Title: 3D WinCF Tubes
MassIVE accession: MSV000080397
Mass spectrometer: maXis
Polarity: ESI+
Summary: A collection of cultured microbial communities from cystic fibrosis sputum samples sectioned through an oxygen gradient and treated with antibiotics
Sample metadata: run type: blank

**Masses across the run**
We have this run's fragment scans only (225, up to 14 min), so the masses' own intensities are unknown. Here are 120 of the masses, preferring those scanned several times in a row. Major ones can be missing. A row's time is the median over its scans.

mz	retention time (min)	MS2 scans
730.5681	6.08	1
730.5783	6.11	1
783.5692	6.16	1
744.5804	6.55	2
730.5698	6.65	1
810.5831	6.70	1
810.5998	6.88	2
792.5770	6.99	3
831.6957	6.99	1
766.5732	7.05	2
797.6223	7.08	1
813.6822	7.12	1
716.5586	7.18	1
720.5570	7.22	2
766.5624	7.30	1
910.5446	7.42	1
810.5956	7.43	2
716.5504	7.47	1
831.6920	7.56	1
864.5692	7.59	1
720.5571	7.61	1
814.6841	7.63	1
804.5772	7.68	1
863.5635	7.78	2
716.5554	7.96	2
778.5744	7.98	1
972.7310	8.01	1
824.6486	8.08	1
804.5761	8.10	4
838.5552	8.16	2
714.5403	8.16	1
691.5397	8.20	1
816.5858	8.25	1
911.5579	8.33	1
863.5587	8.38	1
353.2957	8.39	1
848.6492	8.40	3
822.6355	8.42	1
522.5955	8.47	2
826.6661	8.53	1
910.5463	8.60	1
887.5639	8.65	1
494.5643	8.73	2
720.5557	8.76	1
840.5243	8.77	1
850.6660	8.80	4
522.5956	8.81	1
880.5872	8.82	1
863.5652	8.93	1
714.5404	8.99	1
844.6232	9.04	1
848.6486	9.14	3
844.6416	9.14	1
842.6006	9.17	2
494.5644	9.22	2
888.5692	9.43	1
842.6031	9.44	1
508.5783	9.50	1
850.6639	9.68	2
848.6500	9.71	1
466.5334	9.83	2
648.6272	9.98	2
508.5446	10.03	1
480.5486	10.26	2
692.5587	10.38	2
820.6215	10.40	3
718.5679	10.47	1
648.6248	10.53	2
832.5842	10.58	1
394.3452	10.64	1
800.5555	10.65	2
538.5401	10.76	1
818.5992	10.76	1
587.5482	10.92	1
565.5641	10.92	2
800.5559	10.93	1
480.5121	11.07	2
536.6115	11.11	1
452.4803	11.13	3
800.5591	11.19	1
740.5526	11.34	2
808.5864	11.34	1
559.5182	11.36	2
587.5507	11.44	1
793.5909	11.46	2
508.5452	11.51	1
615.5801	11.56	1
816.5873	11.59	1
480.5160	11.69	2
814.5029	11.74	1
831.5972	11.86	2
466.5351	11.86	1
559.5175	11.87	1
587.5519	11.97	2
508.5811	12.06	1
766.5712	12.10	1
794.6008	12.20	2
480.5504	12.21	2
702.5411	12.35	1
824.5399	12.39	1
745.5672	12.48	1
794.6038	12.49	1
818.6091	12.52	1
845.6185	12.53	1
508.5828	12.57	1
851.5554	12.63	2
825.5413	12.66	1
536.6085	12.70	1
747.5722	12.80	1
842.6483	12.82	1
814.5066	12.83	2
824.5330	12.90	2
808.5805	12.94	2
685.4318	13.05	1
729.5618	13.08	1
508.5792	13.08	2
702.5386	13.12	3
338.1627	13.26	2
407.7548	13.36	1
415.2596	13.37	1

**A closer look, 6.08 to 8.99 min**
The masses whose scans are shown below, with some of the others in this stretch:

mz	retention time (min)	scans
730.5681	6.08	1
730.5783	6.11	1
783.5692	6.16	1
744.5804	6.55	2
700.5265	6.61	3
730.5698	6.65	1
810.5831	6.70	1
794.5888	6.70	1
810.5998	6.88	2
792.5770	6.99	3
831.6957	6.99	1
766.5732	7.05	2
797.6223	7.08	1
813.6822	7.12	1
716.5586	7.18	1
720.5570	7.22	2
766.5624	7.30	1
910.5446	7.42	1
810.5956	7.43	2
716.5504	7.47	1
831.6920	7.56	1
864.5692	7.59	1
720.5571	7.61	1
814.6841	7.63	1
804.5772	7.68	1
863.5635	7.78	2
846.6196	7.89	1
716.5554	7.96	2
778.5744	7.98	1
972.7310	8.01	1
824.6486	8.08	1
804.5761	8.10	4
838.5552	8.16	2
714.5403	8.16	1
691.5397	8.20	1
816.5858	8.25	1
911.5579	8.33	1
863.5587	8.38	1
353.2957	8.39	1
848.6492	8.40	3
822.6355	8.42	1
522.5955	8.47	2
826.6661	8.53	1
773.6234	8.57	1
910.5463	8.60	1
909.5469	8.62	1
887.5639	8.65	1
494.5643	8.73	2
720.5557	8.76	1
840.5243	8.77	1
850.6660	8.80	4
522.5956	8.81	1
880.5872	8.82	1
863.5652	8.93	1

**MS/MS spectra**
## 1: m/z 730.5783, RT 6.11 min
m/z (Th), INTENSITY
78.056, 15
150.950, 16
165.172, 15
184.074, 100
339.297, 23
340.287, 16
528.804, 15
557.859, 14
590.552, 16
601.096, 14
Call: The ion is best explained as C41H81NO7P+.
Peaks: 78.056: C2H8NO2+

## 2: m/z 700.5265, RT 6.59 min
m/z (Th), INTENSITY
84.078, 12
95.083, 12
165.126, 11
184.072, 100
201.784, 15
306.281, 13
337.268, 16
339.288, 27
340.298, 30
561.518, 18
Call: Tentative composition C39H75NO7P+. Estimated probability 0.57. Class: Glycerophospholipids.
Peaks: 165.126: C11H17O+; 339.288: C21H39O3+; 340.298: C24H38N+

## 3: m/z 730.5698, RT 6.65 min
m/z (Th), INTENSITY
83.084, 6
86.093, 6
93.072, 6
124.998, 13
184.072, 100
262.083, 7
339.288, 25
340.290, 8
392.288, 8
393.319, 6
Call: Tentative composition C41H81NO7P+. Estimated probability 0.57.
Peaks: 262.083: C10H17NO5P+; 339.288: C21H39O3+; 392.288: C20H43NO4P+

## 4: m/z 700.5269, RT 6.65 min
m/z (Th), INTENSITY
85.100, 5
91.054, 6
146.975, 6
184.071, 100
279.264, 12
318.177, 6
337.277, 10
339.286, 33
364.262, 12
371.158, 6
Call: Tentative composition C39H75NO7P+. Estimated probability 0.64. Class: Glycerophospholipids.
Peaks: 85.100: C6H13+; 91.054: C7H7+; 339.286: C21H39O3+; 371.158: C18H28O6P+

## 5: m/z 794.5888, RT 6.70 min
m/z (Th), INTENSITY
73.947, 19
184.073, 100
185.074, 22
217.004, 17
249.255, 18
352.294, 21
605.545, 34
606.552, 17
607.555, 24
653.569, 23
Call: Level 4: C42H85NO10P+.
Peaks: 217.004: C11H6O3P+; 249.255: C18H33+; 352.294: C18H43NO3P+; 605.545: C39H73O4+; 606.552: C35H77NO4P+; 653.569: C40H77O6+

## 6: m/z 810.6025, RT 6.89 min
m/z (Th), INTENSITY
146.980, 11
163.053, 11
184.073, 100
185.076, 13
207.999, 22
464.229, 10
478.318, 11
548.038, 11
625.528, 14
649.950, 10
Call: Probably PC 38:4, C46H84NO8P, as [M+H]+. Estimated probability 0.82.
Peaks: 163.053: C13H7+; 207.999: C5H7NO6P+

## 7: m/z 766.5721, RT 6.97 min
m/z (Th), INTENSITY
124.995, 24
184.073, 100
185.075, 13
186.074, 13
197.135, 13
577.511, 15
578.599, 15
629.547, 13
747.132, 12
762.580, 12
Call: [M+H]+ of PC O-36:5, C44H80NO7P (rule-based lipid annotation).
Peaks: 629.547: C41H73O4+

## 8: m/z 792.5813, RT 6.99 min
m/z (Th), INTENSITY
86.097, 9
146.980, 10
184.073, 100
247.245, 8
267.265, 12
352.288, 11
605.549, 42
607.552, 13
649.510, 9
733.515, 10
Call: A weak lead: PS 36:0, C42H82NO10P, [M+H]+. This scan alone may not settle the call. Estimated probability 0.66.
Peaks: 86.097: C5H12N+; 605.549: C39H73O4+

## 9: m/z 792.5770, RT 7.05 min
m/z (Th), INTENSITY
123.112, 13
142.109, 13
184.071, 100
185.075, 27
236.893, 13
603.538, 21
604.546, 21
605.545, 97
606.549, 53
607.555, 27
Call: A weak lead: PS 36:0, C42H82NO10P, [M+H]+. Estimated probability 0.56.
Peaks: 603.538: C39H71O4+; 604.546: C35H74NO6+

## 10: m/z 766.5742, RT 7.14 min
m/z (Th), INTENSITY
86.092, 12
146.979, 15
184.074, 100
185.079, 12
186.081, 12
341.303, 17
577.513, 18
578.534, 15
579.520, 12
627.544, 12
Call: Tentative composition C44H81NO7P+. Estimated probability 0.88. Class: Glycerophospholipids.
Peaks: 341.303: C21H41O3+; 627.544: C38H76O4P+

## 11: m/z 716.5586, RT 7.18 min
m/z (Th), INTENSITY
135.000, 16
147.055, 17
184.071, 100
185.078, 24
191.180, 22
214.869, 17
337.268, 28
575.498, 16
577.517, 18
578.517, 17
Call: Level 3: PC O-32:2 | C40H78NO7P | [M+H]+.
Peaks: 191.180: C14H23+; 575.498: C37H67O4+; 577.517: C37H69O4+

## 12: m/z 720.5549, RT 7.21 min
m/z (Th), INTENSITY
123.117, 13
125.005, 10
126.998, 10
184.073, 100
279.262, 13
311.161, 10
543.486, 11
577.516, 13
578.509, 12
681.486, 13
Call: Tentative composition C39H79NO8P+. Estimated probability 0.81.
Peaks: 123.117: C9H15+; 543.486: C33H68O3P+; 577.516: C37H69O4+; 578.509: C36H68NO4+

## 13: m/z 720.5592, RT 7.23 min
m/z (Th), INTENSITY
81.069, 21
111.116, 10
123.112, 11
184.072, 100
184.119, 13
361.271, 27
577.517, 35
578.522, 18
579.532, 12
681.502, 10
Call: Tentative composition C39H79NO8P+. This scan alone may not settle the call. Estimated probability 0.79.
Peaks: 81.069: C6H9+; 111.116: C8H15+; 361.271: C23H37O3+; 577.517: C37H69O4+; 578.522: C33H73NO4P+; 579.532: C37H71O4+

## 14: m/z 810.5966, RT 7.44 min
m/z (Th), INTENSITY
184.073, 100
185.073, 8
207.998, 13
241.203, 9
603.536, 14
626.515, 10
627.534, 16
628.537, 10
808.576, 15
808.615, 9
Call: C46H85NO8P+; most likely C46H84NO8P as [M+H]+. No structure assigned. Estimated probability 0.82. Class: Glycerophospholipids.
Peaks: 207.998: C5H7NO6P+; 603.536: C39H71O4+; 627.534: C41H71O4+; 628.537: C37H75NO4P+

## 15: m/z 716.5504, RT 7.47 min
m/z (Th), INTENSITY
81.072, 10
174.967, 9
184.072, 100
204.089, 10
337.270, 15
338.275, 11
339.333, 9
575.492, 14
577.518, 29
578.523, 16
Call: Formula: undetermined. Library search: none.

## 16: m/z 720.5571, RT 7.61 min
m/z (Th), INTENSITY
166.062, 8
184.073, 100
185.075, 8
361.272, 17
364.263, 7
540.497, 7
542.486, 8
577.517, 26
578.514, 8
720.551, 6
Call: Level 3: PC 31:0 | C39H78NO8P | [M+H]+.
Peaks: 166.062: C5H13NO3P+; 361.272: C23H37O3+; 540.497: C33H66NO4+; 577.517: C37H69O4+; 578.514: C36H68NO4+; 720.551: precursor

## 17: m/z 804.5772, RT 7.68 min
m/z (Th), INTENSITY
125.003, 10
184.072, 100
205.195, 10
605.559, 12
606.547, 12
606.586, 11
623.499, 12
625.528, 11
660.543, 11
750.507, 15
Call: A weak lead: PS 37:1, C43H82NO10P, [M+H]+. Estimated probability 0.57.
Peaks: 205.195: C15H25+; 605.559: C36H78O4P+; 625.528: C38H74O4P+

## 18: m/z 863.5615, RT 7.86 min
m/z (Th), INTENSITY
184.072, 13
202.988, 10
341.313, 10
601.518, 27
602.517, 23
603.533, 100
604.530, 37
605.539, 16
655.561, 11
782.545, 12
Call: Tentative composition C45H84O13P+. Estimated probability 0.57.
Peaks: 601.518: C39H69O4+; 603.533: C39H71O4+

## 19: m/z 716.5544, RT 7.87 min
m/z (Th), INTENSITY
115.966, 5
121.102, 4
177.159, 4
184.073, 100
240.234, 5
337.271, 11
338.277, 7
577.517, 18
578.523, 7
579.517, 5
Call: Level 3: PC O-32:2 | C40H78NO7P | [M+H]+.
Peaks: 121.102: C9H13+; 337.271: C21H37O3+; 577.517: C37H69O4+

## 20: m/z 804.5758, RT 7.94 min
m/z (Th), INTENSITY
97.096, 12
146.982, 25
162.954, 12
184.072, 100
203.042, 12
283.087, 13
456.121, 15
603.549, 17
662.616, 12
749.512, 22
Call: A weak lead: PS 37:1, C43H82NO10P, [M+H]+. Estimated probability 0.58.

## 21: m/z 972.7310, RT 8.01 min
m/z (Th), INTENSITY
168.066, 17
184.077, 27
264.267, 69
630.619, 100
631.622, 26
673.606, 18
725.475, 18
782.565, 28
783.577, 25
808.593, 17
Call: Probably Hex2Cer 42:2;O2, C54H101NO13, as [M+H]+. Estimated probability 0.74.
Peaks: 168.066: C8H10NO3+; 264.267: C18H34N+; 630.619: C42H80NO2+; 673.606: C44H81O4+; 782.565: C40H80NO13+; 783.577: C41H83O13+

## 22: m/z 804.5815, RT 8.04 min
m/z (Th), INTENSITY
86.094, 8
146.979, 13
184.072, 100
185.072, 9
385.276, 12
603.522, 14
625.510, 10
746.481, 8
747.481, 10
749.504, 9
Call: A weak lead: PS 37:1, C43H82NO10P, [M+H]+. This scan alone may not settle the call. Estimated probability 0.50.

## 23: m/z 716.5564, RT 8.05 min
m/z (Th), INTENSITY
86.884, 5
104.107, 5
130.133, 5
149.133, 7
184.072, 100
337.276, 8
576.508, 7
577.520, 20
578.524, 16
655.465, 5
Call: Lipid: PC O-32:2 (C40H78NO7P, [M+H]+).
Peaks: 104.107: C5H14NO+; 149.133: C11H17+; 576.508: C33H71NO4P+; 577.520: C37H69O4+; 578.524: C33H73NO4P+

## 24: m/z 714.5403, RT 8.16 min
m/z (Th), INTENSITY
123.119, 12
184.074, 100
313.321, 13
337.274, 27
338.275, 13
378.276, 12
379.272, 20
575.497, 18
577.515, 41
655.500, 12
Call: Level 4: C40H77NO7P+.
Peaks: 337.274: C21H37O3+; 577.515: C37H69O4+; 655.500: C38H72O6P+

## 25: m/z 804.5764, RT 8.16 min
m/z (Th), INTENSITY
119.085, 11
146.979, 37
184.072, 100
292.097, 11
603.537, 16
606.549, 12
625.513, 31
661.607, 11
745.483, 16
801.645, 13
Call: Tentative composition C43H83NO10P+. This scan alone may not settle the call. Estimated probability 0.78.
Peaks: 119.085: C9H11+; 292.097: C18H14NO3+; 603.537: C39H71O4+

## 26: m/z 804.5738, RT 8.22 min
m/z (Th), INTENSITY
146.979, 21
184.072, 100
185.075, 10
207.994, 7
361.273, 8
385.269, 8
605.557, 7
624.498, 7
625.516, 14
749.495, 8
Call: Tentative composition C43H83NO10P+. Estimated probability 0.79. Class: Glycerophospholipids.
Peaks: 361.273: C23H37O3+; 385.269: C18H42O6P+; 605.557: C36H78O4P+

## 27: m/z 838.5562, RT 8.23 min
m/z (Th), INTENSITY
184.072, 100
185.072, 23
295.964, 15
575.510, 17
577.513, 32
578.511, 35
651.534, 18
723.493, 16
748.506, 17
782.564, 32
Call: A weak lead: PC 38:5;O3, C46H82NO11P, [M+H-H2O]+. Estimated probability 0.57.
Peaks: 578.511: C36H68NO4+; 723.493: C41H72O8P+; 782.564: C44H81NO8P+

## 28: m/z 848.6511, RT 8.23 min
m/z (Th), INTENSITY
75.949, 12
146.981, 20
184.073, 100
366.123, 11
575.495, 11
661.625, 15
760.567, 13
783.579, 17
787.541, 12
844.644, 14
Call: A weak lead: PC O-42:6, C50H90NO7P, [M+H]+. Estimated probability 0.57.
Peaks: 760.567: C45H79NO6P+

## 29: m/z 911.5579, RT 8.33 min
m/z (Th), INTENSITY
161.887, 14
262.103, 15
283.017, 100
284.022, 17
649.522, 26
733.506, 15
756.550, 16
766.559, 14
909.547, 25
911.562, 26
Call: A weak lead: PI 38:3, C47H85O13P, [M+Na]+. Estimated probability 0.57.

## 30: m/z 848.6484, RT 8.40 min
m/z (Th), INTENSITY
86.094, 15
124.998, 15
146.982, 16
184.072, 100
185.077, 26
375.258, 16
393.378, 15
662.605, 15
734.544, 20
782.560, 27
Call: Tentative composition C48H92NNaO7P+. Another ion of the same compound would help confirm this. Estimated probability 0.71.
Peaks: 146.982: C2H5NaO4P+; 734.544: C41H78NNaO6P+

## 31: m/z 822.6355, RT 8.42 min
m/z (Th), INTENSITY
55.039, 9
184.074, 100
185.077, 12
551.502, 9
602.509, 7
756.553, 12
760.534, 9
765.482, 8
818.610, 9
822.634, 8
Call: Level 3: PC O-40:5 | C48H88NO7P | [M+H]+.
Peaks: 551.502: C35H67O4+; 822.634: precursor

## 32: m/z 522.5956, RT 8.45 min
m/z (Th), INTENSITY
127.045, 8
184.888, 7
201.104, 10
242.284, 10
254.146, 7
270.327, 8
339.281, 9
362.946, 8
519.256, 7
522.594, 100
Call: Tentative composition C36H76N+. This scan alone may not settle the call.

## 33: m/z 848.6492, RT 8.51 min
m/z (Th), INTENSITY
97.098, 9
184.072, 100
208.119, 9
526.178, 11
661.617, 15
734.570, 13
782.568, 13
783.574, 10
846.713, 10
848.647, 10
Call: Tentative composition C48H92NNaO7P+. Another ion of the same compound would help confirm this. Estimated probability 0.53.

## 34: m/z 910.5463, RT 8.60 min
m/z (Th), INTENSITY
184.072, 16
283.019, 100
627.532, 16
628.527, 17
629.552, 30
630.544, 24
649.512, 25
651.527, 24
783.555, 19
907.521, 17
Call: A weak lead: PI 38:4, C47H83O13P, [M+Na]+. What was isolated is the M+1 isotope of that ion. Estimated probability 0.69.

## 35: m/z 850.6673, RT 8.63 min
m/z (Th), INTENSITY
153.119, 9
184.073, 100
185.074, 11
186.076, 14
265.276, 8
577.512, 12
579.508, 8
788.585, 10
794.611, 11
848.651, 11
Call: Probably PC O-42:5, C50H92NO7P, as [M+H]+. Estimated probability 0.74.

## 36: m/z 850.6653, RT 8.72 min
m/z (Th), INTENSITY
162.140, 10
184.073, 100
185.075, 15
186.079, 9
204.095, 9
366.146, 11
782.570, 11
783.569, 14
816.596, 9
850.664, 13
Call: ether phosphatidylcholine; PC O-42:5; C50H92NO7P; [M+H]+.

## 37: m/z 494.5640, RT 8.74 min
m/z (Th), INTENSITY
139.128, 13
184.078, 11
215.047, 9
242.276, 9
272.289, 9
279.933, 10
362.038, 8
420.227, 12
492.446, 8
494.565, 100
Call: Tentative composition C34H72N+. This scan alone may not settle the call.

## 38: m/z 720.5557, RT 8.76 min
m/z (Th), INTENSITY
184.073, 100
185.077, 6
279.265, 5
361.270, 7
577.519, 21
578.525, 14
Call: Level 3: PC 31:0 | C39H78NO8P | [M+H]+.
Peaks: 279.265: C19H35O+; 361.270: C23H37O3+; 577.519: C37H69O4+; 578.525: C33H73NO4P+

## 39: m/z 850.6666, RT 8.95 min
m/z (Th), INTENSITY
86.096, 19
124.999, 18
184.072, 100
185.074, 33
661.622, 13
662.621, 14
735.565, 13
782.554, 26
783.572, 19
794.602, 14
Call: Probably PC O-42:5, C50H92NO7P, as [M+H]+. Estimated probability 0.85.
Peaks: 86.096: C5H12N+; 124.999: C2H6O4P+; 735.565: C44H80O6P+; 794.602: C46H85NO7P+

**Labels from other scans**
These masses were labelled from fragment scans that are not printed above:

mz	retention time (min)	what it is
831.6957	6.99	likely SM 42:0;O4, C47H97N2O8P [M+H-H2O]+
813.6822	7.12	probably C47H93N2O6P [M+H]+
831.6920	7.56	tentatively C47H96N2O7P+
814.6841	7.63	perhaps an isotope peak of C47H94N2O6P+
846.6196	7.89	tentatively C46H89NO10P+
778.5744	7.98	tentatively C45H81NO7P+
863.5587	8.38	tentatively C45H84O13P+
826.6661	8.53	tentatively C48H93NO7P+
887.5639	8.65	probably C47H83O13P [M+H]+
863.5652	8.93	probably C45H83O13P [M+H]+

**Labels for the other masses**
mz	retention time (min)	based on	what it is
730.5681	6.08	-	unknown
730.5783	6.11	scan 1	C41H81NO7P+
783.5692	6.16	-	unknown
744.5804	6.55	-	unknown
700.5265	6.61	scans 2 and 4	tentatively C39H75NO7P+
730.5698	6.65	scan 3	tentatively C41H81NO7P+
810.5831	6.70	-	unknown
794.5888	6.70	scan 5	C42H85NO10P+
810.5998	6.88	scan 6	likely PC 38:4, C46H84NO8P [M+H]+
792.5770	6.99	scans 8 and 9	tentatively PS 36:0, C42H82NO10P [M+H]+
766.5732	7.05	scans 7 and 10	PC O-36:5, C44H80NO7P [M+H]+
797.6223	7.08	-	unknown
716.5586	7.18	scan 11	PC O-32:2, C40H78NO7P [M+H]+
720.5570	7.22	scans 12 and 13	tentatively C39H79NO8P+
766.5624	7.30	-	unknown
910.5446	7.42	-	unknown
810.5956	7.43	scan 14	probably C46H84NO8P [M+H]+
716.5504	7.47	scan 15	unknown
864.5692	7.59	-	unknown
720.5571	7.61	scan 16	PC 31:0, C39H78NO8P [M+H]+
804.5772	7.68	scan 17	tentatively PS 37:1, C43H82NO10P [M+H]+
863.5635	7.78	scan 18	tentatively C45H84O13P+
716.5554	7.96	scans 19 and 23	PC O-32:2, C40H78NO7P [M+H]+
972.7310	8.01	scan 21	likely Hex2Cer 42:2;O2, C54H101NO13 [M+H]+
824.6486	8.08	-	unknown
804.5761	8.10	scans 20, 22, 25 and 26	tentatively PS 37:1, C43H82NO10P [M+H]+
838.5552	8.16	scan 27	tentatively PC 38:5;O3, C46H82NO11P [M+H-H2O]+
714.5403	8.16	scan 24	C40H77NO7P+
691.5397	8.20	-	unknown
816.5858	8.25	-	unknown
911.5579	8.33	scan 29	tentatively PI 38:3, C47H85O13P [M+Na]+
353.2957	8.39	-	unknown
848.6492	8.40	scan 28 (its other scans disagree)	tentatively PC O-42:6, C50H90NO7P [M+H]+
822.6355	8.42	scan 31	PC O-40:5, C48H88NO7P [M+H]+
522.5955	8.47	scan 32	tentatively C36H76N+
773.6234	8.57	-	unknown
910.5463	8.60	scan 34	perhaps an isotope peak of C47H83NaO13P+
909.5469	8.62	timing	probably [M+Na]+ of the molecule that gives 887.5639 (C47H83O13P)
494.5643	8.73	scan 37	tentatively C34H72N+
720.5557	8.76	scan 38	PC 31:0, C39H78NO8P [M+H]+
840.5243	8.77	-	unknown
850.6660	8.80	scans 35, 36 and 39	likely PC O-42:5, C50H92NO7P [M+H]+
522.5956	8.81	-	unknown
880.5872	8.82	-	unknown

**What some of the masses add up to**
- At 8.65 min, 2 masses probably come from one molecule, C47H83O13P: 887.5639 [M+H]+ and 909.5469 [M+Na]+.